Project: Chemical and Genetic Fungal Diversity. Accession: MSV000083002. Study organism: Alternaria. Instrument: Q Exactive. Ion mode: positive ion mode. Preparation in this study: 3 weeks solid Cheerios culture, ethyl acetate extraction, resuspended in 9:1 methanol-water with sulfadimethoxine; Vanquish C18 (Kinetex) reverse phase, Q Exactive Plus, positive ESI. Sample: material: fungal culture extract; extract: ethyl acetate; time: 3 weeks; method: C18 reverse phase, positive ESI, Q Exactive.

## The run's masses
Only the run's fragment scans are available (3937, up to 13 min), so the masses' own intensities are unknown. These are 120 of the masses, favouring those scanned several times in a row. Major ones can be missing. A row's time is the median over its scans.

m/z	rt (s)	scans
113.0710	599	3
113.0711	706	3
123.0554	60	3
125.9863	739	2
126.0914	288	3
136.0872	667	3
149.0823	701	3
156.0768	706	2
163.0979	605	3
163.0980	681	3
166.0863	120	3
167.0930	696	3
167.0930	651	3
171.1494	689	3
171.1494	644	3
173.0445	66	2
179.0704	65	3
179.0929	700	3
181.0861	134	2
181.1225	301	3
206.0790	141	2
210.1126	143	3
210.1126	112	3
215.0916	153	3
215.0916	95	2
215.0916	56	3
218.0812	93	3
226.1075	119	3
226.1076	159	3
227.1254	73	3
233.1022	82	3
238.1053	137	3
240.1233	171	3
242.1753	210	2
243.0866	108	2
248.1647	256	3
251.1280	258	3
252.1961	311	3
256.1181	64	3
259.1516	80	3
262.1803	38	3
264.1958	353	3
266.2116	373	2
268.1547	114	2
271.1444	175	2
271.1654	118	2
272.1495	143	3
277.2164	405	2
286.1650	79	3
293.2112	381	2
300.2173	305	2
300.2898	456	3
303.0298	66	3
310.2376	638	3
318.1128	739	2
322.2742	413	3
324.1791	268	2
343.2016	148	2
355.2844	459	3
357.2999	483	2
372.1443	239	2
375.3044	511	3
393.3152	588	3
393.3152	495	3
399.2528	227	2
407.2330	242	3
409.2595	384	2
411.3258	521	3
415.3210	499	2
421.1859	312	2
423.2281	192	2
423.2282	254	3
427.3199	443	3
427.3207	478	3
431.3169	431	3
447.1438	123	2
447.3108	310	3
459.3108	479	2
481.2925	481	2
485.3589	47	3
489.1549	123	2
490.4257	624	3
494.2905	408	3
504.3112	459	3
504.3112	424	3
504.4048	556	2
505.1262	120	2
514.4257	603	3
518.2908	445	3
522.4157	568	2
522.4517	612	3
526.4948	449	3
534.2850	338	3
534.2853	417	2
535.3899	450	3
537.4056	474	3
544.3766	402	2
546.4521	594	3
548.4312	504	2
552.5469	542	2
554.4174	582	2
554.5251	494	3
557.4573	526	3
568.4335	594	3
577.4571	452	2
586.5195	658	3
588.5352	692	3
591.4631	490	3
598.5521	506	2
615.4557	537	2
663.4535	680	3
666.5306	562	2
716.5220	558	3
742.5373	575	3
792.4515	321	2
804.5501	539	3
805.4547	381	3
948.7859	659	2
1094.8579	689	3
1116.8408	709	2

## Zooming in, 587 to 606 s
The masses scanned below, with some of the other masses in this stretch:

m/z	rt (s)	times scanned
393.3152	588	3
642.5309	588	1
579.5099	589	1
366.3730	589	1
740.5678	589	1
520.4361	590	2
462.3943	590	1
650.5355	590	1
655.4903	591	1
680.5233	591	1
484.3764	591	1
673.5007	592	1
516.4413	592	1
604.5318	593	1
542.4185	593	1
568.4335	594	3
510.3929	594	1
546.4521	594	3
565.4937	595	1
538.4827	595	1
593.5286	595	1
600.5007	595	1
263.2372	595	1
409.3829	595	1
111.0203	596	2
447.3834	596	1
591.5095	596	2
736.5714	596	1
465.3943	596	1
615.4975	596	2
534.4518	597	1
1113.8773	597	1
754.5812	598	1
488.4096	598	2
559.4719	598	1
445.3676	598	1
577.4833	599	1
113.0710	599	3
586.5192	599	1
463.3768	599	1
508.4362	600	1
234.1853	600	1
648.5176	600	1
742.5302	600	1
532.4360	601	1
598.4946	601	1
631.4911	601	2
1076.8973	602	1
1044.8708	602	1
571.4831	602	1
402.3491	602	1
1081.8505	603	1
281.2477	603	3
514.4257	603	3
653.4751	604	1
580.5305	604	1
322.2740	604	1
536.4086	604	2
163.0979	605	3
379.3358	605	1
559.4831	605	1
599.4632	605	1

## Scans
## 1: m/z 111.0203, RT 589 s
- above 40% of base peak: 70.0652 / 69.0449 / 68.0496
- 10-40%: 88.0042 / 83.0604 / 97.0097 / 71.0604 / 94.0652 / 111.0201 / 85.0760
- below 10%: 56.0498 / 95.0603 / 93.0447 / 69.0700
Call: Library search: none. No confident formula.

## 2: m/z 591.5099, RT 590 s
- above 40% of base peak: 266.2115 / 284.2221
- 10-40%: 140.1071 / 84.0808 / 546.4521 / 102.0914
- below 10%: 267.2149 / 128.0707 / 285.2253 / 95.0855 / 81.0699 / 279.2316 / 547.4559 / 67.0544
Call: Tentative composition C36H67N2O4+.
Annotated peaks: m/z 67.0544 C5H7+ | m/z 81.0699 C6H9+ | m/z 84.0808 C5H10N+ | m/z 95.0855 C7H11+ | m/z 102.0914 C5H12NO+ | m/z 128.0707 C6H10NO2+ | m/z 140.1071 C8H14NO+ | m/z 266.2115 C16H28NO2+ | m/z 279.2316 C18H31O2+ | m/z 284.2221 C16H30NO3+ | m/z 546.4521 C34H60NO4+ (C2H7N lost)

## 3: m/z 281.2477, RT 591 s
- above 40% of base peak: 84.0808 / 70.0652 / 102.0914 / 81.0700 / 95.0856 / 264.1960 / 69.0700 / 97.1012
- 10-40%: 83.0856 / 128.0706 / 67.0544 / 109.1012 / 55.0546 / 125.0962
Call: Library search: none. No confident formula. Low-mass fragments fit 125.0962 C8H13O+, 109.1012 C8H13+, 97.1012 C7H13+, 95.0856 C7H11+, 83.0856 C6H11+, 81.0700 C6H9+, 70.0652 C4H8N+, 69.0700 C5H9+, 67.0544 C5H7+, 55.0546 C4H7+. Often a marker: 70.0652 (proline immonium); isomers are possible.

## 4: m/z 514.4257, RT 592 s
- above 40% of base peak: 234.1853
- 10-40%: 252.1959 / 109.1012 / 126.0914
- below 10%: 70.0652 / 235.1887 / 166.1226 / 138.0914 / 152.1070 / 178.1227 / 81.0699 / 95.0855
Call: Tentative composition C33H56NO3+.
Annotated peaks: m/z 70.0652 C4H8N+ | m/z 109.1012 C8H13+ | m/z 126.0914 C7H12NO+ | m/z 138.0914 C8H12NO+ | m/z 152.1070 C9H14NO+ | m/z 166.1226 C10H16NO+ | m/z 178.1227 C11H16NO+ | m/z 234.1853 C15H24NO+ | m/z 252.1959 C15H26NO2+

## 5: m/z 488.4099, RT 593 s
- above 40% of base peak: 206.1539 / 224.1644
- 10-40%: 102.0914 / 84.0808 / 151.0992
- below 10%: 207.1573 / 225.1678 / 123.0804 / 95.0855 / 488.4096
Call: Tentative composition C31H54NO3+. This scan alone may not settle the call.
Annotated peaks: m/z 95.0855 C7H11+ | m/z 123.0804 C8H11O+ | m/z 151.0992 C9H13NO+• | m/z 206.1539 C13H20NO+ | m/z 224.1644 C13H22NO2+ | m/z 488.4096 precursor

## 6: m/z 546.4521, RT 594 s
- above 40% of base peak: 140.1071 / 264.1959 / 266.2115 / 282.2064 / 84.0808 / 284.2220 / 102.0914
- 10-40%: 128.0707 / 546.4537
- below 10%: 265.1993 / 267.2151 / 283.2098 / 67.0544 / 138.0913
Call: Ion formula C34H60NO4+; adduct and structure open.
Annotated peaks: m/z 67.0544 C5H7+ | m/z 84.0808 C5H10N+ | m/z 102.0914 C5H12NO+ | m/z 128.0707 C6H10NO2+ | m/z 138.0913 C8H12NO+ | m/z 140.1071 C8H14NO+ | m/z 264.1959 C16H26NO2+ | m/z 266.2115 C16H28NO2+ | m/z 282.2064 C16H28NO3+ | m/z 284.2220 C16H30NO3+ | m/z 546.4537 precursor

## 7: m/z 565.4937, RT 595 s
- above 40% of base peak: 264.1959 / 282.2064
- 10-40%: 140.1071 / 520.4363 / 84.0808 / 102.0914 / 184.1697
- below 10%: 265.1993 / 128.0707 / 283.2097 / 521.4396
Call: Formula only (level 4): ion C34H65N2O4+; adduct uncertain.
Annotated peaks: m/z 84.0808 C5H10N+ | m/z 102.0914 C5H12NO+ | m/z 128.0707 C6H10NO2+ | m/z 140.1071 C8H14NO+ | m/z 184.1697 C11H22NO+ | m/z 264.1959 C16H26NO2+ | m/z 282.2064 C16H28NO3+ | m/z 520.4363 C32H58NO4+ (C2H7N lost)

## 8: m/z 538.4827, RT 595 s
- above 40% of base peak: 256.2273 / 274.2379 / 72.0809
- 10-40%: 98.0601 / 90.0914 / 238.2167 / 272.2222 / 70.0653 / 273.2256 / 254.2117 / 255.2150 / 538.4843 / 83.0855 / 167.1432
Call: Tentative composition C33H64NO4+.
Annotated peaks: m/z 70.0653 C4H8N+ | m/z 72.0809 C4H10N+ | m/z 83.0855 C6H11+ | m/z 90.0914 C4H12NO+ | m/z 98.0601 C5H8NO+ | m/z 167.1432 C11H19O+ | m/z 238.2167 C15H28NO+ | m/z 254.2117 C15H28NO2+ | m/z 256.2273 C15H30NO2+ | m/z 272.2222 C15H30NO3+ | m/z 274.2379 C15H32NO3+ | m/z 538.4843 precursor

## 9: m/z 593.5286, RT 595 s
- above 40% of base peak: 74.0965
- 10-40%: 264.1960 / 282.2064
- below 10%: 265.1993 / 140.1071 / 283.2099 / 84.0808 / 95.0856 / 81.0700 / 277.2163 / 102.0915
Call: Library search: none. No confident formula. Low-mass fragments fit 140.1071 C8H14NO+, 84.0808 C5H10N+, 74.0965 C4H12N+.

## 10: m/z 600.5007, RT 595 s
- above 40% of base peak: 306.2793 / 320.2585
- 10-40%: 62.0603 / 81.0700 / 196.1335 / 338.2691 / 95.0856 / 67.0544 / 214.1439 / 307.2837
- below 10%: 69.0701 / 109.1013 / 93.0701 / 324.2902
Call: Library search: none. Formula candidates: C38H66NO4+, score 0.41. Low-mass fragments fit 109.1013 C8H13+, 95.0856 C7H11+, 93.0701 C7H9+, 81.0700 C6H9+, 69.0701 C5H9+, 67.0544 C5H7+, 62.0603 C2H8NO+.

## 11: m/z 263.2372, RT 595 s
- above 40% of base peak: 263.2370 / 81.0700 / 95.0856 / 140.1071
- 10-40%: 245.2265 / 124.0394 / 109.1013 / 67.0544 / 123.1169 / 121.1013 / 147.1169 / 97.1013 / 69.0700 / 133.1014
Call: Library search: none. No confident formula. Precursor loses H2O to 245.2265. Low-mass fragments fit 147.1169 C11H15+, 133.1014 C10H13+, 123.1169 C9H15+, 121.1013 C9H13+, 109.1013 C8H13+, 97.1013 C7H13+, 95.0856 C7H11+, 81.0700 C6H9+, 69.0700 C5H9+, 67.0544 C5H7+.

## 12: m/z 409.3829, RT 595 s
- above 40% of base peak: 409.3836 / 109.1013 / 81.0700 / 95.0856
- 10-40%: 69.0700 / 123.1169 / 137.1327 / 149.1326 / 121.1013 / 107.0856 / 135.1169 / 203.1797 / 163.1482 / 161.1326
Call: Ion formula C30H49+; adduct and structure open.
Annotated peaks: m/z 69.0700 C5H9+ | m/z 81.0700 C6H9+ | m/z 95.0856 C7H11+ | m/z 107.0856 C8H11+ | m/z 109.1013 C8H13+ | m/z 121.1013 C9H13+ | m/z 123.1169 C9H15+ | m/z 135.1169 C10H15+ | m/z 137.1327 C10H17+ | m/z 149.1326 C11H17+ | m/z 161.1326 C12H17+ | m/z 163.1482 C12H19+ | m/z 203.1797 C15H23+ | m/z 409.3836 precursor

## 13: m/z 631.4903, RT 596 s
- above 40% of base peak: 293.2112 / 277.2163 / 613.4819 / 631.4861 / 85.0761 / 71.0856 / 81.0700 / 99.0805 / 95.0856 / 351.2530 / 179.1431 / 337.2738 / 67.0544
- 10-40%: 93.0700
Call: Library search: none. Formula candidates: C37H68NaO6+, score 0.18; C35H63N6O4+, score 0.08. Low-mass fragments fit 99.0805 C6H11O+, 95.0856 C7H11+, 93.0700 C7H9+, 85.0761 C4H9N2+, 81.0700 C6H9+, 71.0856 C5H11+, 67.0544 C5H7+.

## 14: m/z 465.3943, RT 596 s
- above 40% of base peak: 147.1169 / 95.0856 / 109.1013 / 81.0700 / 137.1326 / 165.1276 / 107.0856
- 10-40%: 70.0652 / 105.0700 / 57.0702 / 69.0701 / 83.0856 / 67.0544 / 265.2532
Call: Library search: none. No confident formula. Low-mass fragments fit 165.1276 C11H17O+, 147.1169 C11H15+, 137.1326 C10H17+, 109.1013 C8H13+, 107.0856 C8H11+, 105.0700 C8H9+, 95.0856 C7H11+, 83.0856 C6H11+, 81.0700 C6H9+, 70.0652 C4H8N+, 69.0701 C5H9+, 67.0544 C5H7+, 57.0702 C4H9+. Often a marker: 70.0652 (proline immonium); isomers are possible.

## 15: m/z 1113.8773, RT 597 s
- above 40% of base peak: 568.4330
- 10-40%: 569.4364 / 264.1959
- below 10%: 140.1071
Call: Ion formula C68H118N2NaO8+; adduct and structure open. This ion alone may not settle the call. Much of the strong signal is not assigned to this ion.

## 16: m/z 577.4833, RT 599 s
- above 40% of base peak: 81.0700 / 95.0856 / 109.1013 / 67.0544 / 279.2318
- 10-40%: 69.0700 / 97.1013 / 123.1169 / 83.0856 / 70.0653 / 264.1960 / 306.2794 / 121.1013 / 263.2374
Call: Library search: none. No confident formula. Low-mass fragments fit 123.1169 C9H15+, 121.1013 C9H13+, 109.1013 C8H13+, 97.1013 C7H13+, 95.0856 C7H11+, 83.0856 C6H11+, 81.0700 C6H9+, 70.0653 C4H8N+, 69.0700 C5H9+, 67.0544 C5H7+. Often a marker: 70.0653 (proline immonium); isomers are possible.

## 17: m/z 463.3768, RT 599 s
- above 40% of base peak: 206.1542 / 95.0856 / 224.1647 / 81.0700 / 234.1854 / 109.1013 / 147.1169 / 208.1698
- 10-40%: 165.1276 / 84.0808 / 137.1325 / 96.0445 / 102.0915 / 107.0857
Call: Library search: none. No confident formula. Low-mass fragments fit 165.1276 C11H17O+, 147.1169 C11H15+, 137.1325 C10H17+, 109.1013 C8H13+, 107.0857 C8H11+, 102.0915 C5H12NO+, 96.0445 C5H6NO+, 95.0856 C7H11+, 84.0808 C5H10N+, 81.0700 C6H9+. Often a marker: 84.0808 (lysine or pipecolate immonium); isomers are possible.

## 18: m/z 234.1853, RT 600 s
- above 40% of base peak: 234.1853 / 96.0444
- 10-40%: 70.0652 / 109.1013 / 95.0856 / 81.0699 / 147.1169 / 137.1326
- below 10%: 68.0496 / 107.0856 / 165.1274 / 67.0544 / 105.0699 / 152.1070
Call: Likely formula C15H23NO ([M+H]+, ion C15H24NO+).
Annotated peaks: m/z 67.0544 C5H7+ (C10H17NO lost) | m/z 68.0496 C4H6N+ (C11H18O lost) | m/z 70.0652 C4H8N+ (C11H16O lost) | m/z 81.0699 C6H9+ (C9H15NO lost) | m/z 95.0856 C7H11+ (C8H13NO lost) | m/z 96.0444 C5H6NO+ (C10H18 lost) | m/z 105.0699 C8H9+ (C7H15NO lost) | m/z 107.0856 C8H11+ (C7H13NO lost) | m/z 109.1013 C8H13+ (C7H11NO lost) | m/z 137.1326 C10H17+ (C5H7NO lost) | m/z 147.1169 C11H15+ (C4H9NO lost) | m/z 152.1070 C9H14NO+ (C6H10 lost) | m/z 165.1274 C11H17O+ (C4H7N lost) | m/z 234.1853 precursor

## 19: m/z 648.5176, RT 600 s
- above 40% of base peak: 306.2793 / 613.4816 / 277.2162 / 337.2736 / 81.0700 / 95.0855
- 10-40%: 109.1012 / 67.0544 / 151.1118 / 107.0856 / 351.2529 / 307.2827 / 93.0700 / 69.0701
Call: Tentative composition C39H70NO6+.
Annotated peaks: m/z 67.0544 C5H7+ | m/z 69.0701 C5H9+ | m/z 81.0700 C6H9+ | m/z 93.0700 C7H9+ | m/z 95.0855 C7H11+ | m/z 107.0856 C8H11+ | m/z 109.1012 C8H13+ | m/z 151.1118 C10H15O+ | m/z 277.2162 C18H29O2+ | m/z 306.2793 C20H36NO+ | m/z 337.2736 C21H37O3+ | m/z 351.2529 C21H35O4+ | m/z 613.4816 C39H65O5+ (H2O + NH3 lost)

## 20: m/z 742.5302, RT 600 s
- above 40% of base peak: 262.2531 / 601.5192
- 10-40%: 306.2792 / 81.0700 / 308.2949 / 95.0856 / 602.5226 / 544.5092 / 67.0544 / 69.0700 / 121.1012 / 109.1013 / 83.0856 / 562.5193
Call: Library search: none. No confident formula. Low-mass fragments fit 121.1012 C9H13+, 109.1013 C8H13+, 95.0856 C7H11+, 83.0856 C6H11+, 81.0700 C6H9+, 69.0700 C5H9+, 67.0544 C5H7+.

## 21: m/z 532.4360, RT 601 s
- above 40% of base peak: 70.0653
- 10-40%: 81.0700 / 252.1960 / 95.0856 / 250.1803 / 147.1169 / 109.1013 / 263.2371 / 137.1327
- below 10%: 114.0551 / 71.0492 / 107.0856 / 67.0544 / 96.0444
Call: Ion formula C33H58NO4+; adduct and structure open.
Annotated peaks: m/z 67.0544 C5H7+ | m/z 70.0653 C4H8N+ | m/z 71.0492 C4H7O+ | m/z 81.0700 C6H9+ | m/z 95.0856 C7H11+ | m/z 96.0444 C5H6NO+ | m/z 107.0856 C8H11+ | m/z 109.1013 C8H13+ | m/z 114.0551 C5H8NO2+ | m/z 137.1327 C10H17+ | m/z 147.1169 C11H15+ | m/z 250.1803 C15H24NO2+ | m/z 252.1960 C15H26NO2+ | m/z 263.2371 C18H31O+

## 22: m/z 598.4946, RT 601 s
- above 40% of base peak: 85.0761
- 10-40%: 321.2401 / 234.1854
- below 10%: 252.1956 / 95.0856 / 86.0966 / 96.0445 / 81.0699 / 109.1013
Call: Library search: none. Formula candidates: C37H64N3O3+, score 0.10. Low-mass fragments fit 85.0761 C4H9N2+.

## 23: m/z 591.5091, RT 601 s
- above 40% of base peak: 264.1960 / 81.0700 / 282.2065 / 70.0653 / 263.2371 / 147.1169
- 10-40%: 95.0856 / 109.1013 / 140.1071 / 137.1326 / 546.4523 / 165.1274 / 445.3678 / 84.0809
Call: Tentative composition C36H67N2O4+. This scan alone may not settle the call.
Annotated peaks: m/z 70.0653 C4H8N+ | m/z 81.0700 C6H9+ | m/z 84.0809 C5H10N+ | m/z 95.0856 C7H11+ | m/z 109.1013 C8H13+ | m/z 137.1326 C10H17+ | m/z 140.1071 C8H14NO+ | m/z 147.1169 C11H15+ | m/z 165.1274 C11H17O+ | m/z 263.2371 C18H31O+ | m/z 264.1960 C16H26NO2+ | m/z 282.2065 C16H28NO3+ | m/z 445.3678 C29H49O3+ (C7H18N2O lost) | m/z 546.4523 C34H60NO4+ (C2H7N lost)

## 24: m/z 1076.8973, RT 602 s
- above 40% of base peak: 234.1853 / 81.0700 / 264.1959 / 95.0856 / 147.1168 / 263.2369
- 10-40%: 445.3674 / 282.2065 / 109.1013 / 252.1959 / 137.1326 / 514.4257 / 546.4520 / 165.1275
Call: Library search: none. No confident formula. Low-mass fragments fit 165.1275 C11H17O+, 147.1168 C11H15+, 137.1326 C10H17+, 109.1013 C8H13+, 95.0856 C7H11+, 81.0700 C6H9+.

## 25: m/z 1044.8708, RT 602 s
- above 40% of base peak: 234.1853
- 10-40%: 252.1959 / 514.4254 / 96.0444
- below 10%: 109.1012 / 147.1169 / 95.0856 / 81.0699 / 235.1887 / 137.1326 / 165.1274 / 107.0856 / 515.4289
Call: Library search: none. No confident formula. Low-mass fragments fit 147.1169 C11H15+, 137.1326 C10H17+, 109.1012 C8H13+, 96.0444 C5H6NO+, 95.0856 C7H11+, 81.0699 C6H9+.

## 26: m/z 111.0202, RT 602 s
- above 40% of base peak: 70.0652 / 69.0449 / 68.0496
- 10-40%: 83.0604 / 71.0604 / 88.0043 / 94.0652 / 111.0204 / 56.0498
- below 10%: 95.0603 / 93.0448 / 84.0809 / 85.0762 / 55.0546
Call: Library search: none. No confident formula.

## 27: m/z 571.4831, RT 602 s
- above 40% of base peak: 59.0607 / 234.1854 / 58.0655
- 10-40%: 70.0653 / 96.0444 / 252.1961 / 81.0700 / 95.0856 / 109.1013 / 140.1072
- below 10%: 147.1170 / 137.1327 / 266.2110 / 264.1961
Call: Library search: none. Formula candidates: C36H63N2O3+, score 0.68. If right, neutral C36H62N2O3, [M+H]+. Assuming C36H63N2O3+: assigned ions: 266.2110 C16H28NO2+, 264.1961 C16H26NO2+, 252.1961 C15H26NO2+, 234.1854 C15H24NO+, 147.1170 C11H15+, 140.1072 C8H14NO+, 137.1327 C10H17+, 109.1013 C8H13+, 96.0444 C5H6NO+, 95.0856 C7H11+, 81.0700 C6H9+, 70.0653 C4H8N+, 59.0607 C2H7N2+, 58.0655 C3H8N+.

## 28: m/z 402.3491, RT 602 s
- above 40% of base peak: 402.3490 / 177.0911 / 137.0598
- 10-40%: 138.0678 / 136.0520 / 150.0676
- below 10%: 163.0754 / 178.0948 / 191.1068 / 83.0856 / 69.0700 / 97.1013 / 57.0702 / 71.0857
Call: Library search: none. No confident formula. Low-mass fragments fit 137.0598 C8H9O2+, 83.0856 C6H11+, 69.0700 C5H9+.

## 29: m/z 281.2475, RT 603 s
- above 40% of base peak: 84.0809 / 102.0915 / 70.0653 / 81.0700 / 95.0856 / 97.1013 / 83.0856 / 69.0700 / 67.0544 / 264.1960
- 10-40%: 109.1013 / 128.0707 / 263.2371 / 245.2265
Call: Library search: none. No confident formula. Precursor loses H2O to 263.2371, 2 H2O to 245.2265. Low-mass fragments fit 109.1013 C8H13+, 97.1013 C7H13+, 95.0856 C7H11+, 83.0856 C6H11+, 81.0700 C6H9+, 70.0653 C4H8N+, 69.0700 C5H9+, 67.0544 C5H7+. Often a marker: 70.0653 (proline immonium); isomers are possible.

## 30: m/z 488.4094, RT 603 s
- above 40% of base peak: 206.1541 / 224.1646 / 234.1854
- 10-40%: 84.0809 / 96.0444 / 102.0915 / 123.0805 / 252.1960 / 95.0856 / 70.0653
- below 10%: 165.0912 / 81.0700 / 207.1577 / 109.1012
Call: Tentative composition C31H54NO3+. The call may need more than this one scan.
Possible structures for C31H53NO3 [M+H]+ (probability): CC(=O)NC1Cc2c(C)c(O)c(C)c(C)c2OC1(C)CCCC(C)CCCC(C)CCCC(C)C (in silico) (0.07) | CC(=O)Oc1c(C)c(C)c2c(c1C)CC(N)C(C)(CCCC(C)CCCC(C)CCCC(C)C)O2 (0.04) | none of these (0.89)
Annotated peaks: m/z 70.0653 C4H8N+ | m/z 81.0700 C6H9+ | m/z 84.0809 C5H10N+ | m/z 95.0856 C7H11+ | m/z 96.0444 C5H6NO+ | m/z 102.0915 C5H12NO+ | m/z 109.1012 C8H13+ | m/z 123.0805 C8H11O+ | m/z 165.0912 C10H13O2+ | m/z 206.1541 C13H20NO+ | m/z 224.1646 C13H22NO2+ | m/z 234.1854 C15H24NO+ | m/z 252.1960 C15H26NO2+

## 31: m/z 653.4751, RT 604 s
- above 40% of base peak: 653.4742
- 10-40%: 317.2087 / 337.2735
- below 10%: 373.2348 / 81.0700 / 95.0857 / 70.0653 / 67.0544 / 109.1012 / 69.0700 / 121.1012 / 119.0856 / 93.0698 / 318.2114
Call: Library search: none. No confident formula. Low-mass fragments fit 121.1012 C9H13+, 119.0856 C9H11+, 109.1012 C8H13+, 95.0857 C7H11+, 93.0698 C7H9+, 81.0700 C6H9+, 70.0653 C4H8N+, 69.0700 C5H9+, 67.0544 C5H7+. Often a marker: 70.0653 (proline immonium); isomers are possible.

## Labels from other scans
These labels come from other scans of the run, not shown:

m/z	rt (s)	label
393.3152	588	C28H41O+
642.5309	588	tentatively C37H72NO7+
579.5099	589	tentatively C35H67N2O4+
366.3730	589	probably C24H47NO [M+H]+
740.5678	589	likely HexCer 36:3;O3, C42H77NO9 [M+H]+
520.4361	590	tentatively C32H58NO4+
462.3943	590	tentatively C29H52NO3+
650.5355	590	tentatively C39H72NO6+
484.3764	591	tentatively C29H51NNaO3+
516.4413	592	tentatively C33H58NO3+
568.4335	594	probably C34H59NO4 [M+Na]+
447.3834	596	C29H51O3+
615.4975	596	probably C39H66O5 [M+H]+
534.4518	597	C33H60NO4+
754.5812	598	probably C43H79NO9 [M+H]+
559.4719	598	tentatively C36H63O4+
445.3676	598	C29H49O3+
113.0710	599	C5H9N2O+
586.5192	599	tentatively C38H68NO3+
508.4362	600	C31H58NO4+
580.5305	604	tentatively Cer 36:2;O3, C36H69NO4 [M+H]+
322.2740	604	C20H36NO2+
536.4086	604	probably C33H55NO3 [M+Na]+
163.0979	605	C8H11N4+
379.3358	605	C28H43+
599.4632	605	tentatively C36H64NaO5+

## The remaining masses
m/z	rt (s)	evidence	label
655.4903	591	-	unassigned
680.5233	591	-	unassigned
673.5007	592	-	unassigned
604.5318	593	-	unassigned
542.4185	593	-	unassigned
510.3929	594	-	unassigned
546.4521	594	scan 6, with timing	probably [M+H]+ of the molecule that gives 568.4335 (C34H59NO4)
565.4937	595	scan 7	C34H65N2O4+
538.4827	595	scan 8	tentatively C33H64NO4+
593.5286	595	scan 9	unassigned
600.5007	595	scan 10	unassigned
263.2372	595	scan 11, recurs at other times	unassigned (perhaps background, or a peak's tail)
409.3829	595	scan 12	C30H49+
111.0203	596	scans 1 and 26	unassigned
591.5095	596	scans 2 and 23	tentatively C36H67N2O4+
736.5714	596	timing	probably [M+H-H2O]+ of the molecule that gives 754.5812 (C43H79NO9)
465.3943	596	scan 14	unassigned
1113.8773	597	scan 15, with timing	probably [2M+Na]+ of the molecule that gives 568.4335 (C34H59NO4)
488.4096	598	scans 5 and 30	tentatively C31H54NO3+
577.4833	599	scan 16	unassigned
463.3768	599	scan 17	unassigned
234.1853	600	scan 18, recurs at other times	probably C15H23NO [M+H]+ (perhaps background, or a peak's tail)
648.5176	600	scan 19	tentatively C39H70NO6+
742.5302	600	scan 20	unassigned
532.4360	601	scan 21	C33H58NO4+
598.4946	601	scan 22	unassigned
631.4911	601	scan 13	unassigned
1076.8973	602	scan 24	unassigned
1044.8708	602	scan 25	unassigned
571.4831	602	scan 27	unassigned
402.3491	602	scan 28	unassigned
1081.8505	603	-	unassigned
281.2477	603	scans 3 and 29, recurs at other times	unassigned (perhaps background, or a peak's tail)
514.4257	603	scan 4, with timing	probably [M+H]+ of the molecule that gives 536.4086 (C33H55NO3)
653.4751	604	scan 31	unassigned
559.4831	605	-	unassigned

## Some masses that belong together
- At 594 s, 3 masses probably come from one molecule, C34H59NO4: 568.4335 [M+Na]+, 546.4521 [M+H]+ and 1113.8773 [2M+Na]+.
- At 598 s, 2 masses probably come from one molecule, C43H79NO9: 754.5812 [M+H]+ and 736.5714 [M+H-H2O]+.
- At 604 s, 2 masses probably come from one molecule, C33H55NO3: 536.4086 [M+Na]+ and 514.4257 [M+H]+.